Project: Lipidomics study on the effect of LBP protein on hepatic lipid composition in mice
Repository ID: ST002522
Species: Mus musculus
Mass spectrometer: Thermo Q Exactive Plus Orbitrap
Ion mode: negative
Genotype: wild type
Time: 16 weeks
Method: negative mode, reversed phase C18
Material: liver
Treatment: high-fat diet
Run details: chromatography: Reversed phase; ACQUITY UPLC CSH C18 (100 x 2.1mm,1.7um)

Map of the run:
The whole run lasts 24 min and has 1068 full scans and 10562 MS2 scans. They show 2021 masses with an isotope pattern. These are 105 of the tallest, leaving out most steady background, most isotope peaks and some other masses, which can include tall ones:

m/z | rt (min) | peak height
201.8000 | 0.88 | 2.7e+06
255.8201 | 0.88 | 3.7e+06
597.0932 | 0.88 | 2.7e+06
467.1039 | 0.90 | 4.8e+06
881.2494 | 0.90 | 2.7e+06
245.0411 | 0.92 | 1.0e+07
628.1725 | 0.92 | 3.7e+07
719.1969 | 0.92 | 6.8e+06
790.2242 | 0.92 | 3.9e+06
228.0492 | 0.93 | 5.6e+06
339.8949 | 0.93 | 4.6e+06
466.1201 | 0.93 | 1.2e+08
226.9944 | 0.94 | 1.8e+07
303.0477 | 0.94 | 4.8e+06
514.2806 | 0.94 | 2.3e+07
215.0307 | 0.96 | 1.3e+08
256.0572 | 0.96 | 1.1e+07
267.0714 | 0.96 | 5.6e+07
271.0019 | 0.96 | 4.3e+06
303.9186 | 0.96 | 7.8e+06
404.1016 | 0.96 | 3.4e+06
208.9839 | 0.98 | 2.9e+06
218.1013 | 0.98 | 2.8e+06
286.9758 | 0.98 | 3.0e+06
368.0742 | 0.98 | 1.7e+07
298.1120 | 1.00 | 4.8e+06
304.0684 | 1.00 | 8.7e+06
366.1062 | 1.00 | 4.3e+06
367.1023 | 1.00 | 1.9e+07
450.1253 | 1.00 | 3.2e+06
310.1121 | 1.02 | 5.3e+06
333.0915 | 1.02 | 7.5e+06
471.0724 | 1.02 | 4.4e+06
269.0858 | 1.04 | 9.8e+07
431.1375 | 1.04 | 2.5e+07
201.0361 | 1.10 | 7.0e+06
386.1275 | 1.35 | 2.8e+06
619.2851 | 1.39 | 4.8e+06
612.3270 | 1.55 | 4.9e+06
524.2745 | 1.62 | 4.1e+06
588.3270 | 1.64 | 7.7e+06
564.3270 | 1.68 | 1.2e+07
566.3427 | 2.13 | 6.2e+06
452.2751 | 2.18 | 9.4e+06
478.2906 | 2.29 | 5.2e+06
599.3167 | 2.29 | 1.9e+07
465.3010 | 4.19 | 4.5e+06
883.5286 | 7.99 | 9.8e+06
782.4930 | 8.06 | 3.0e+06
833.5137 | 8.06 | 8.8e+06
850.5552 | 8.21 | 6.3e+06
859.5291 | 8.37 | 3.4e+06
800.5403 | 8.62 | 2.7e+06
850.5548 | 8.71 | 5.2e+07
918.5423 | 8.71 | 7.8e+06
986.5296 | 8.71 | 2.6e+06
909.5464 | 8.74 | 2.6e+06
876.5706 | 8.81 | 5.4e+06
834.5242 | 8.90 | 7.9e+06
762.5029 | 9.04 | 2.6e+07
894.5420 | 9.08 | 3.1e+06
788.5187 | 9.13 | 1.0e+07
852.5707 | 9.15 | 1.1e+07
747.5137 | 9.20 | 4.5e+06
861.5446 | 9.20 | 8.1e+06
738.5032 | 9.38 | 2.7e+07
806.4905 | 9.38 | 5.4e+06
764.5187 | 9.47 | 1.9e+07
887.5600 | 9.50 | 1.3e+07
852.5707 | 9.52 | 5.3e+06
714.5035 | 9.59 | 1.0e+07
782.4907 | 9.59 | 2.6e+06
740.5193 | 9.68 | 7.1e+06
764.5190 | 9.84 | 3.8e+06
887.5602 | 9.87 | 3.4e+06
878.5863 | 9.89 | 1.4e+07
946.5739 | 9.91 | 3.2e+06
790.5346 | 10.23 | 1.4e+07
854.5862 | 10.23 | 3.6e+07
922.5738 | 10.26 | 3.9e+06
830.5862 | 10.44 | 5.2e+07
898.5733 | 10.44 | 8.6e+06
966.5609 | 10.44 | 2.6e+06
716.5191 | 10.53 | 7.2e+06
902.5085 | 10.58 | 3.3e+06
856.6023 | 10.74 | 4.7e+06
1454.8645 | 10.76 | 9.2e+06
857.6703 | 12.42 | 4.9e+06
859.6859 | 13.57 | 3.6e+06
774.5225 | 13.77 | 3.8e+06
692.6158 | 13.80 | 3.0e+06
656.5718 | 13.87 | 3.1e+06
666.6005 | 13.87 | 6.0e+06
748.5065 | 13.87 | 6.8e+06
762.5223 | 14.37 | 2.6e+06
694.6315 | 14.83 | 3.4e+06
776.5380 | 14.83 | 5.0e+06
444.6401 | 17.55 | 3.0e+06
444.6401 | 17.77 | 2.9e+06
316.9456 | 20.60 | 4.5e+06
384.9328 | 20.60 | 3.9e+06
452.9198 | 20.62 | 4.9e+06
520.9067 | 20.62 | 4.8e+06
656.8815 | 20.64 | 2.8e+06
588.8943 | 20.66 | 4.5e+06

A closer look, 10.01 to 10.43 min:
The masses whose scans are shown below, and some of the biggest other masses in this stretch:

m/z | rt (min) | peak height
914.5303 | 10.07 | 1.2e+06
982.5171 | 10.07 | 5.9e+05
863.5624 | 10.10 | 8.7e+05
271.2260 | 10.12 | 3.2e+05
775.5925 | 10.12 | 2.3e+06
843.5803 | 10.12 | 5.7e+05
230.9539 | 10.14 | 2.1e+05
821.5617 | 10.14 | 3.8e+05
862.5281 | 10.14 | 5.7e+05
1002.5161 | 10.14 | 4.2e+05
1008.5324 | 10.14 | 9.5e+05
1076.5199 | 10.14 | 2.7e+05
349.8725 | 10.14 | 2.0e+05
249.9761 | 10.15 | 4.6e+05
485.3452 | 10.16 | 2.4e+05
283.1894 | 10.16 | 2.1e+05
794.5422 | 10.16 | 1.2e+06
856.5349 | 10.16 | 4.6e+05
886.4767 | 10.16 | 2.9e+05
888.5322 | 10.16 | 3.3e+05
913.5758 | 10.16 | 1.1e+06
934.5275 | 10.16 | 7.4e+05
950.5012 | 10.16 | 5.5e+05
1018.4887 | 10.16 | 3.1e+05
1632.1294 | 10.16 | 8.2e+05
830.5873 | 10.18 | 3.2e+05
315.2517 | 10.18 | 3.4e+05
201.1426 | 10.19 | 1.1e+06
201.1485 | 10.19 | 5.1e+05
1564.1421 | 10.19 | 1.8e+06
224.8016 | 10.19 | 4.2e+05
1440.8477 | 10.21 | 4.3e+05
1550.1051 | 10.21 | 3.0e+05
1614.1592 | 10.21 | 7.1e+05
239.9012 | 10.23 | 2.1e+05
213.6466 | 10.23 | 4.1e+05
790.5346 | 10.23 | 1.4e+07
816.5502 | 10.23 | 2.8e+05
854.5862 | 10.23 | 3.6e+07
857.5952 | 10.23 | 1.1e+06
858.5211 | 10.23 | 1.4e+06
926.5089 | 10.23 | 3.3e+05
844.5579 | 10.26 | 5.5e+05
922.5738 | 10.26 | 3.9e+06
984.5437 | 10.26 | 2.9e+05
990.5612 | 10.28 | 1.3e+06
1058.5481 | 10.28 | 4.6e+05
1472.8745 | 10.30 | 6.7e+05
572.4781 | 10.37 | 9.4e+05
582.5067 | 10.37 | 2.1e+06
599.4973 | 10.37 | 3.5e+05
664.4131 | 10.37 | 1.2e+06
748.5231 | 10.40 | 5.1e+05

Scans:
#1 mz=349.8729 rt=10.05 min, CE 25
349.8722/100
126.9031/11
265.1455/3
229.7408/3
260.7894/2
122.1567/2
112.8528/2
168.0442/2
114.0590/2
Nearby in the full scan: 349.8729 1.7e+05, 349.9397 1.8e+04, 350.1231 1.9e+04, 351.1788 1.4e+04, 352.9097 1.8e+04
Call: Likely inorganic or metal-containing ion. (p = 0.80)

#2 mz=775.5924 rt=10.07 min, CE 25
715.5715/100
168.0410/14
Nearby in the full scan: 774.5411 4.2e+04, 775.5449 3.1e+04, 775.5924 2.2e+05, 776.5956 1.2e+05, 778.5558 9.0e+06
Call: Lipid: SM 36:1;O2 (C41H83N2O6P, [M+HCOO]-).
Annotated peaks:
- 168.0410: C4H11NO4P-
- 715.5715: C40H80N2O6P- (C2H4O2 lost)

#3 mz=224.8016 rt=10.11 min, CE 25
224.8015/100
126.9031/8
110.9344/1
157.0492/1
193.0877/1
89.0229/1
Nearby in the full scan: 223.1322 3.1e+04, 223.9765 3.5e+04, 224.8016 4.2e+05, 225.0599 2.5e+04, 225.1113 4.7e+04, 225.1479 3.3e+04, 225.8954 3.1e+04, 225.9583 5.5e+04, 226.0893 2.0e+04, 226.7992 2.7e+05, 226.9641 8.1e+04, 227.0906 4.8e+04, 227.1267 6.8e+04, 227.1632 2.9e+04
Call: Likely inorganic or metal-containing ion. This scan alone may not settle the call. (p = 0.78)

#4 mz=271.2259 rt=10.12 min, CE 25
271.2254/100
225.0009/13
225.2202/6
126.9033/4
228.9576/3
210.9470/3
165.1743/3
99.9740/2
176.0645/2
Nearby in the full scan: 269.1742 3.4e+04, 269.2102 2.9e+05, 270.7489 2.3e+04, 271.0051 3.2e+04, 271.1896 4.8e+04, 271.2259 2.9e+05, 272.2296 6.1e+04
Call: Composition C16H31O3-; not identified further. This scan alone may not settle the call.

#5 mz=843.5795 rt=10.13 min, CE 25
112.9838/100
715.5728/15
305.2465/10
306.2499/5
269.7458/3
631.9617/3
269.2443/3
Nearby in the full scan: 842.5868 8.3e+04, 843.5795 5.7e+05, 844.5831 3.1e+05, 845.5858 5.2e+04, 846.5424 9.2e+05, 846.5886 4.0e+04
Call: Elutes with scan 2, and the two masses fit one molecule, C41H83N2O6P, as [M+HCOO]- there and [M+HCOO+HCOONa]- here. The ion is then C43H85N2NaO10P-.
Annotated peaks:
- 112.9838: C2H2NaO4-
- 305.2465: C20H33O2-

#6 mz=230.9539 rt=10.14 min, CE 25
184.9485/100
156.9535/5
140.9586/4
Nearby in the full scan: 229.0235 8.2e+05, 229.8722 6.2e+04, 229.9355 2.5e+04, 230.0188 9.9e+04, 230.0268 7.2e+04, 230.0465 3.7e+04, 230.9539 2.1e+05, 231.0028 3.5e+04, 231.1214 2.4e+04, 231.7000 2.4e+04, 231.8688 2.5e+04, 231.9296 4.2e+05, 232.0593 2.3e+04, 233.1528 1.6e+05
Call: Likely inorganic or metal-containing ion. (p = 0.80)

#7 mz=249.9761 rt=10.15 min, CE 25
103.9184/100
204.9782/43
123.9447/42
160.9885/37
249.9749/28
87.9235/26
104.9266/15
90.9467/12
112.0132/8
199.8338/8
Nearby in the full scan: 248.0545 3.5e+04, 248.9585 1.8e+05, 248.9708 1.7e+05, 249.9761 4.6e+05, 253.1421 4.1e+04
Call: Likely inorganic or metal-containing ion. (p = 0.80)

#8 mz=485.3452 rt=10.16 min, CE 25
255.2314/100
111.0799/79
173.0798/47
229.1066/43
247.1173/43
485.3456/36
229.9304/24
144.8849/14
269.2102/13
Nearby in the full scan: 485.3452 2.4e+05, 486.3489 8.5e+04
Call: Composition C27H49O7-; not identified further. (p = 0.99).
Annotated peaks:
- 111.0799: C7H11O-
- 173.0798: C8H13O4-
- 229.1066: C11H17O5-
- 247.1173: C11H19O6-
- 255.2314: C16H31O2-
- 269.2102: C16H29O3-
- 485.3456: precursor

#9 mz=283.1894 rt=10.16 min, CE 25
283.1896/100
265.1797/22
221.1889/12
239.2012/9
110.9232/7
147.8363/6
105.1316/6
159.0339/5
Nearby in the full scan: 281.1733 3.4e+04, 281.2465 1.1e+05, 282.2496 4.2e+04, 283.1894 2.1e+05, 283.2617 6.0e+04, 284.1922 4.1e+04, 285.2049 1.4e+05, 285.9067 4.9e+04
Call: Ion formula probably C16H27O4-. The call may need more than this one scan. (p = 0.65).
Annotated peaks:
- 221.1889: C15H25O- (CH2O3 lost)
- 265.1797: C16H25O3- (H2O lost)
- 283.1896: precursor

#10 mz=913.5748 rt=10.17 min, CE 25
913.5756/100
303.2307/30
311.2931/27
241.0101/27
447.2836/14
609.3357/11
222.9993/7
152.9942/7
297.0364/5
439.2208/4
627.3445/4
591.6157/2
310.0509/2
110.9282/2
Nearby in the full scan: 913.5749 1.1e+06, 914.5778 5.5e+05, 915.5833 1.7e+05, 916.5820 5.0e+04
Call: Level 3: PI 20:0_20:4 | C49H87O13P | [M-H]-.
Annotated peaks:
- 152.9942: C3H6O5P-
- 222.9993: C6H8O7P-
- 241.0101: C6H10O8P-
- 297.0364: C9H14O9P-
- 303.2307: C20H31O2-
- 311.2931: C20H39O2-
- 439.2208: C23H36O6P-
- 447.2836: C23H44O6P-
- 609.3357: C29H54O11P-
- 627.3445: C29H56O12P-
- 913.5756: precursor

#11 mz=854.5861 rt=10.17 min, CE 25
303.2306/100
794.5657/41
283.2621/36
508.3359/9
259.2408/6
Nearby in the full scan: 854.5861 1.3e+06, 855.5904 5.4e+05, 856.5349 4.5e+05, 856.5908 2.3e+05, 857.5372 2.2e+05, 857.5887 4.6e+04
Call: Level 3: PC 18:0_20:4 | C46H84NO8P | [M+HCOO]-. Chain lengths come from the fragments; sn-positions and double-bond positions are open.
Annotated peaks:
- 259.2408: C19H31-
- 283.2621: C18H35O2-
- 303.2306: C20H31O2-
- 508.3359: C25H51NO7P-
- 794.5657: C45H81NO8P- (C2H4O2 lost)

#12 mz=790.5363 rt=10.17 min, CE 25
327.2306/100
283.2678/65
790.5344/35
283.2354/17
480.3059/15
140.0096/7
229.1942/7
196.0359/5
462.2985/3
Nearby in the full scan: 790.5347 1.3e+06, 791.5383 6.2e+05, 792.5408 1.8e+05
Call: Likely formula C45H78NO8P ([M-H]-, ion C45H77NO8P-). (p = 1.00). Likely class: Glycerophospholipids.
Annotated peaks:
- 196.0359: C5H11NO5P-
- 229.1942: C17H25-
- 327.2306: C22H31O2-
- 480.3059: C23H47NO7P-
- 790.5344: precursor

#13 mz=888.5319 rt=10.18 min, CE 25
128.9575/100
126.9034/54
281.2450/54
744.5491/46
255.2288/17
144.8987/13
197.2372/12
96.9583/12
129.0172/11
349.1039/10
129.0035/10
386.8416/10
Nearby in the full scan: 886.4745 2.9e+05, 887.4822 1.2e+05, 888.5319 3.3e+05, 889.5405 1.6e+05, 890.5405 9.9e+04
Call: Ion formula probably C47H78F3NO9P-. This ion alone may not settle the call. Some main peaks are unassigned, so the spectrum may be mixed.

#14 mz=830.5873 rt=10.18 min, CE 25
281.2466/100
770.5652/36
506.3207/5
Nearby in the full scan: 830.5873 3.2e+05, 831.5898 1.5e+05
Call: Level 3: PC 18:1_18:1 | C44H84NO8P | [M+HCOO]-. Chain lengths come from the fragments; sn-positions and double-bond positions are open.
Annotated peaks:
- 281.2466: C18H33O2-
- 506.3207: C25H49NO7P-
- 770.5652: C43H81NO8P- (C2H4O2 lost)

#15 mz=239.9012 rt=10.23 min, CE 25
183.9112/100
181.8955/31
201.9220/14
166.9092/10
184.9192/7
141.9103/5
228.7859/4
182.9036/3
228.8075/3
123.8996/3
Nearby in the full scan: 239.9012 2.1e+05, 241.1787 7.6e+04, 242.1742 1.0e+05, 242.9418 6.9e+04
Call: Likely inorganic or metal-containing ion. (p = 0.80)

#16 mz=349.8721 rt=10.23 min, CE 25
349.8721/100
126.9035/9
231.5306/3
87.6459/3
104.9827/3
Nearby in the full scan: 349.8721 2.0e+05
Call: Likely inorganic or metal-containing ion. This scan alone may not settle the call. (p = 0.78)

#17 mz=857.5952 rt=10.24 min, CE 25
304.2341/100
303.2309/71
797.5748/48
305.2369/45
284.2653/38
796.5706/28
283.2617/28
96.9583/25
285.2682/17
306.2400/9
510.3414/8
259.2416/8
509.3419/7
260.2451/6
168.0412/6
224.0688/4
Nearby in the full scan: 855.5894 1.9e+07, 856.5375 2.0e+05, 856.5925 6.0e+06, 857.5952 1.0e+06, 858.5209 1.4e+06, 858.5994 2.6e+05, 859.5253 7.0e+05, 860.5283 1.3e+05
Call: Ion formula probably C44H87N2NaO10P-. This ion alone may not settle the call. (p = 0.50).
Annotated peaks:
- 259.2416: C19H31-
- 283.2617: C18H35O2-
- 303.2309: C20H31O2-

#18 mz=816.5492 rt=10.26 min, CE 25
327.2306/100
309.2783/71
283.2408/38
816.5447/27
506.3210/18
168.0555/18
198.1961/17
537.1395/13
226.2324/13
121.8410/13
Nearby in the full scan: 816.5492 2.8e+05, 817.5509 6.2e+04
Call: A weak lead: PE 42:7, C47H80NO8P, [M-H]-. (p = 0.56).
Annotated peaks:
- 283.2408: C21H31-
- 309.2783: C20H37O2-
- 327.2306: C22H31O2-
- 506.3210: C25H49NO7P-
- 816.5447: precursor

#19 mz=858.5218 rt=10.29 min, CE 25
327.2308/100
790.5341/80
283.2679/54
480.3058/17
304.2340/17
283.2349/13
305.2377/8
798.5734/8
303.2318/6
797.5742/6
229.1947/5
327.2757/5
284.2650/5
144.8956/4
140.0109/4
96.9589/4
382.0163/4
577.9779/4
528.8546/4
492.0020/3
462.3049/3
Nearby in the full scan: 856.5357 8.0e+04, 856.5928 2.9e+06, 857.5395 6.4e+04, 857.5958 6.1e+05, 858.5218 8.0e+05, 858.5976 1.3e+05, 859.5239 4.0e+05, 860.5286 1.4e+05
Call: Comes out with scan 12, and together they fit one molecule, C45H78NO8P, as [M-H]- there and [M-H+HCOONa]- here. Probably PE 40:6, C45H78NO8P, as [M-H+HCOONa]-. This ion alone may not settle the call. (p = 0.88).
Annotated peaks:
- 229.1947: C17H25-
- 327.2308: C22H31O2-
- 790.5341: C45H77NO8P- (CHNaO2 lost)

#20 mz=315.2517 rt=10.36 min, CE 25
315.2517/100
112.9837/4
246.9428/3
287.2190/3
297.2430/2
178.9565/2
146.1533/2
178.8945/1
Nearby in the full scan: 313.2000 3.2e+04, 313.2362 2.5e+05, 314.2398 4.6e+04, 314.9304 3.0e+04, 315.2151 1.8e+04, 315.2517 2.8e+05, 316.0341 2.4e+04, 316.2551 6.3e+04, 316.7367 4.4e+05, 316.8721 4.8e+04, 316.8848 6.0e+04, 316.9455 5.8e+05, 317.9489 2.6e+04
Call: Composition C18H35O4-; not identified further. This scan alone may not settle the call.

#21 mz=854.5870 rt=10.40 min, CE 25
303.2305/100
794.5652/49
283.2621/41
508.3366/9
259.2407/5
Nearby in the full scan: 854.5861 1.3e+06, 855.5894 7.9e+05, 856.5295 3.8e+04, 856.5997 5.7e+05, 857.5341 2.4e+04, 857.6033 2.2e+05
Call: Lipid: PC 18:0_20:4 (C46H84NO8P, [M+HCOO]-).
Annotated peaks:
- 259.2407: C19H31-
- 283.2621: C18H35O2-
- 303.2305: C20H31O2-
- 508.3366: C25H51NO7P-
- 794.5652: C45H81NO8P- (C2H4O2 lost)

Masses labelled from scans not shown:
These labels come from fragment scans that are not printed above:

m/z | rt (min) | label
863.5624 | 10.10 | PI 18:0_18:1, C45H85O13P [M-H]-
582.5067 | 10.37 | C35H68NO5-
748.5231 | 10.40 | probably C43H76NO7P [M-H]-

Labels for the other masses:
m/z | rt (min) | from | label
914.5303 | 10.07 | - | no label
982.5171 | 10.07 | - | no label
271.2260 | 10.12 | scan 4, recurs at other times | probably C16H31O3- (perhaps background, or a peak's tail)
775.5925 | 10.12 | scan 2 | SM 36:1;O2, C41H83N2O6P [M+HCOO]-
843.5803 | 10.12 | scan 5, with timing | probably [M+HCOO+HCOONa]- of the molecule that gives 775.5925 (SM 36:1;O2)
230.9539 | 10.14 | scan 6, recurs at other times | probably an inorganic or metal-containing ion (perhaps background, or a peak's tail)
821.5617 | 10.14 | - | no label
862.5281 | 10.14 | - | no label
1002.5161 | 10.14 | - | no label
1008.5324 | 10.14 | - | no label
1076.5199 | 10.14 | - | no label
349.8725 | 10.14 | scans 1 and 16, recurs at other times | probably an inorganic or metal-containing ion (perhaps background, or a peak's tail)
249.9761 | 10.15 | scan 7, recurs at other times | probably an inorganic or metal-containing ion (perhaps background, or a peak's tail)
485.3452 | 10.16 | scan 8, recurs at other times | C27H49O7- (perhaps background, or a peak's tail)
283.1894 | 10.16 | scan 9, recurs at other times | tentatively C16H27O4- (perhaps background, or a peak's tail)
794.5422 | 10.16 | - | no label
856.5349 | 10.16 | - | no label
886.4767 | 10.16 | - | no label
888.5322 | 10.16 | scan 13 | tentatively C47H78F3NO9P- (the spectrum may be mixed)
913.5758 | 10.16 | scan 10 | PI 20:0_20:4, C49H87O13P [M-H]-
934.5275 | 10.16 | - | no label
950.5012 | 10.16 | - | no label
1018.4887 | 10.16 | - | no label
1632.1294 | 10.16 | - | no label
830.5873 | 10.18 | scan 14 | PC 18:1_18:1, C44H84NO8P [M+HCOO]-
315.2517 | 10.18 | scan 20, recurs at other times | probably C18H35O4- (perhaps background, or a peak's tail)
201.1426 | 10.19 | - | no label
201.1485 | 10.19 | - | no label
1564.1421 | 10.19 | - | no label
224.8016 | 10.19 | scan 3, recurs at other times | probably an inorganic or metal-containing ion (perhaps background, or a peak's tail)
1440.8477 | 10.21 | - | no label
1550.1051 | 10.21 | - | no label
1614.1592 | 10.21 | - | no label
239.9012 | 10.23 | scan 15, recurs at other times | probably an inorganic or metal-containing ion (perhaps background, or a peak's tail)
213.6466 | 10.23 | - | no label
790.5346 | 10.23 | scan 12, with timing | probably [M-H]- of the molecule that gives 858.5211 (likely PE 40:6)
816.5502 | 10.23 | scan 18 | tentatively PE 42:7, C47H80NO8P [M-H]-
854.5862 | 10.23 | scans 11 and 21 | PC 18:0_20:4, C46H84NO8P [M+HCOO]-
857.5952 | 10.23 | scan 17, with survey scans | probably an isotope peak of 854.5862, and not the ion that its scan alone suggests
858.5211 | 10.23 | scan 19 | likely PE 40:6, C45H78NO8P [M-H+HCOONa]-
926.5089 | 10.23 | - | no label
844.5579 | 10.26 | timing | probably [M+Cl]- of the molecule that gives 854.5862 (PC 18:0_20:4)
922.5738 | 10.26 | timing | probably [M+HCOO+HCOONa]- of the molecule that gives 854.5862 (PC 18:0_20:4)
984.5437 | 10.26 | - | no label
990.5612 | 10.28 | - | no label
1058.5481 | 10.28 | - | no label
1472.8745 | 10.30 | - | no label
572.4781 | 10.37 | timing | probably [M+Cl]- of the molecule that gives 582.5067 (C34H67NO3)
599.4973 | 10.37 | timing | probably [M+NO3]- of the molecule that gives 582.5067 (C34H67NO3)
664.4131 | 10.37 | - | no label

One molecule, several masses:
- At 10.12 min, 2 masses probably come from one molecule, SM 36:1;O2 (C41H83N2O6P): 775.5925 [M+HCOO]- and 843.5803 [M+HCOO+HCOONa]-.
- At 10.23 min, 3 masses probably come from one molecule, PC 18:0_20:4 (C46H84NO8P): 854.5862 [M+HCOO]-, 844.5579 [M+Cl]- and 922.5738 [M+HCOO+HCOONa]-.
- At 10.23 min, 2 masses probably come from one molecule, likely PE 40:6 (C45H78NO8P): 858.5211 [M-H+HCOONa]- and 790.5346 [M-H]-.
- At 10.37 min, 3 masses probably come from one molecule, C34H67NO3: 582.5067 [M+HCOO]-, 572.4781 [M+Cl]- and 599.4973 [M+NO3]-.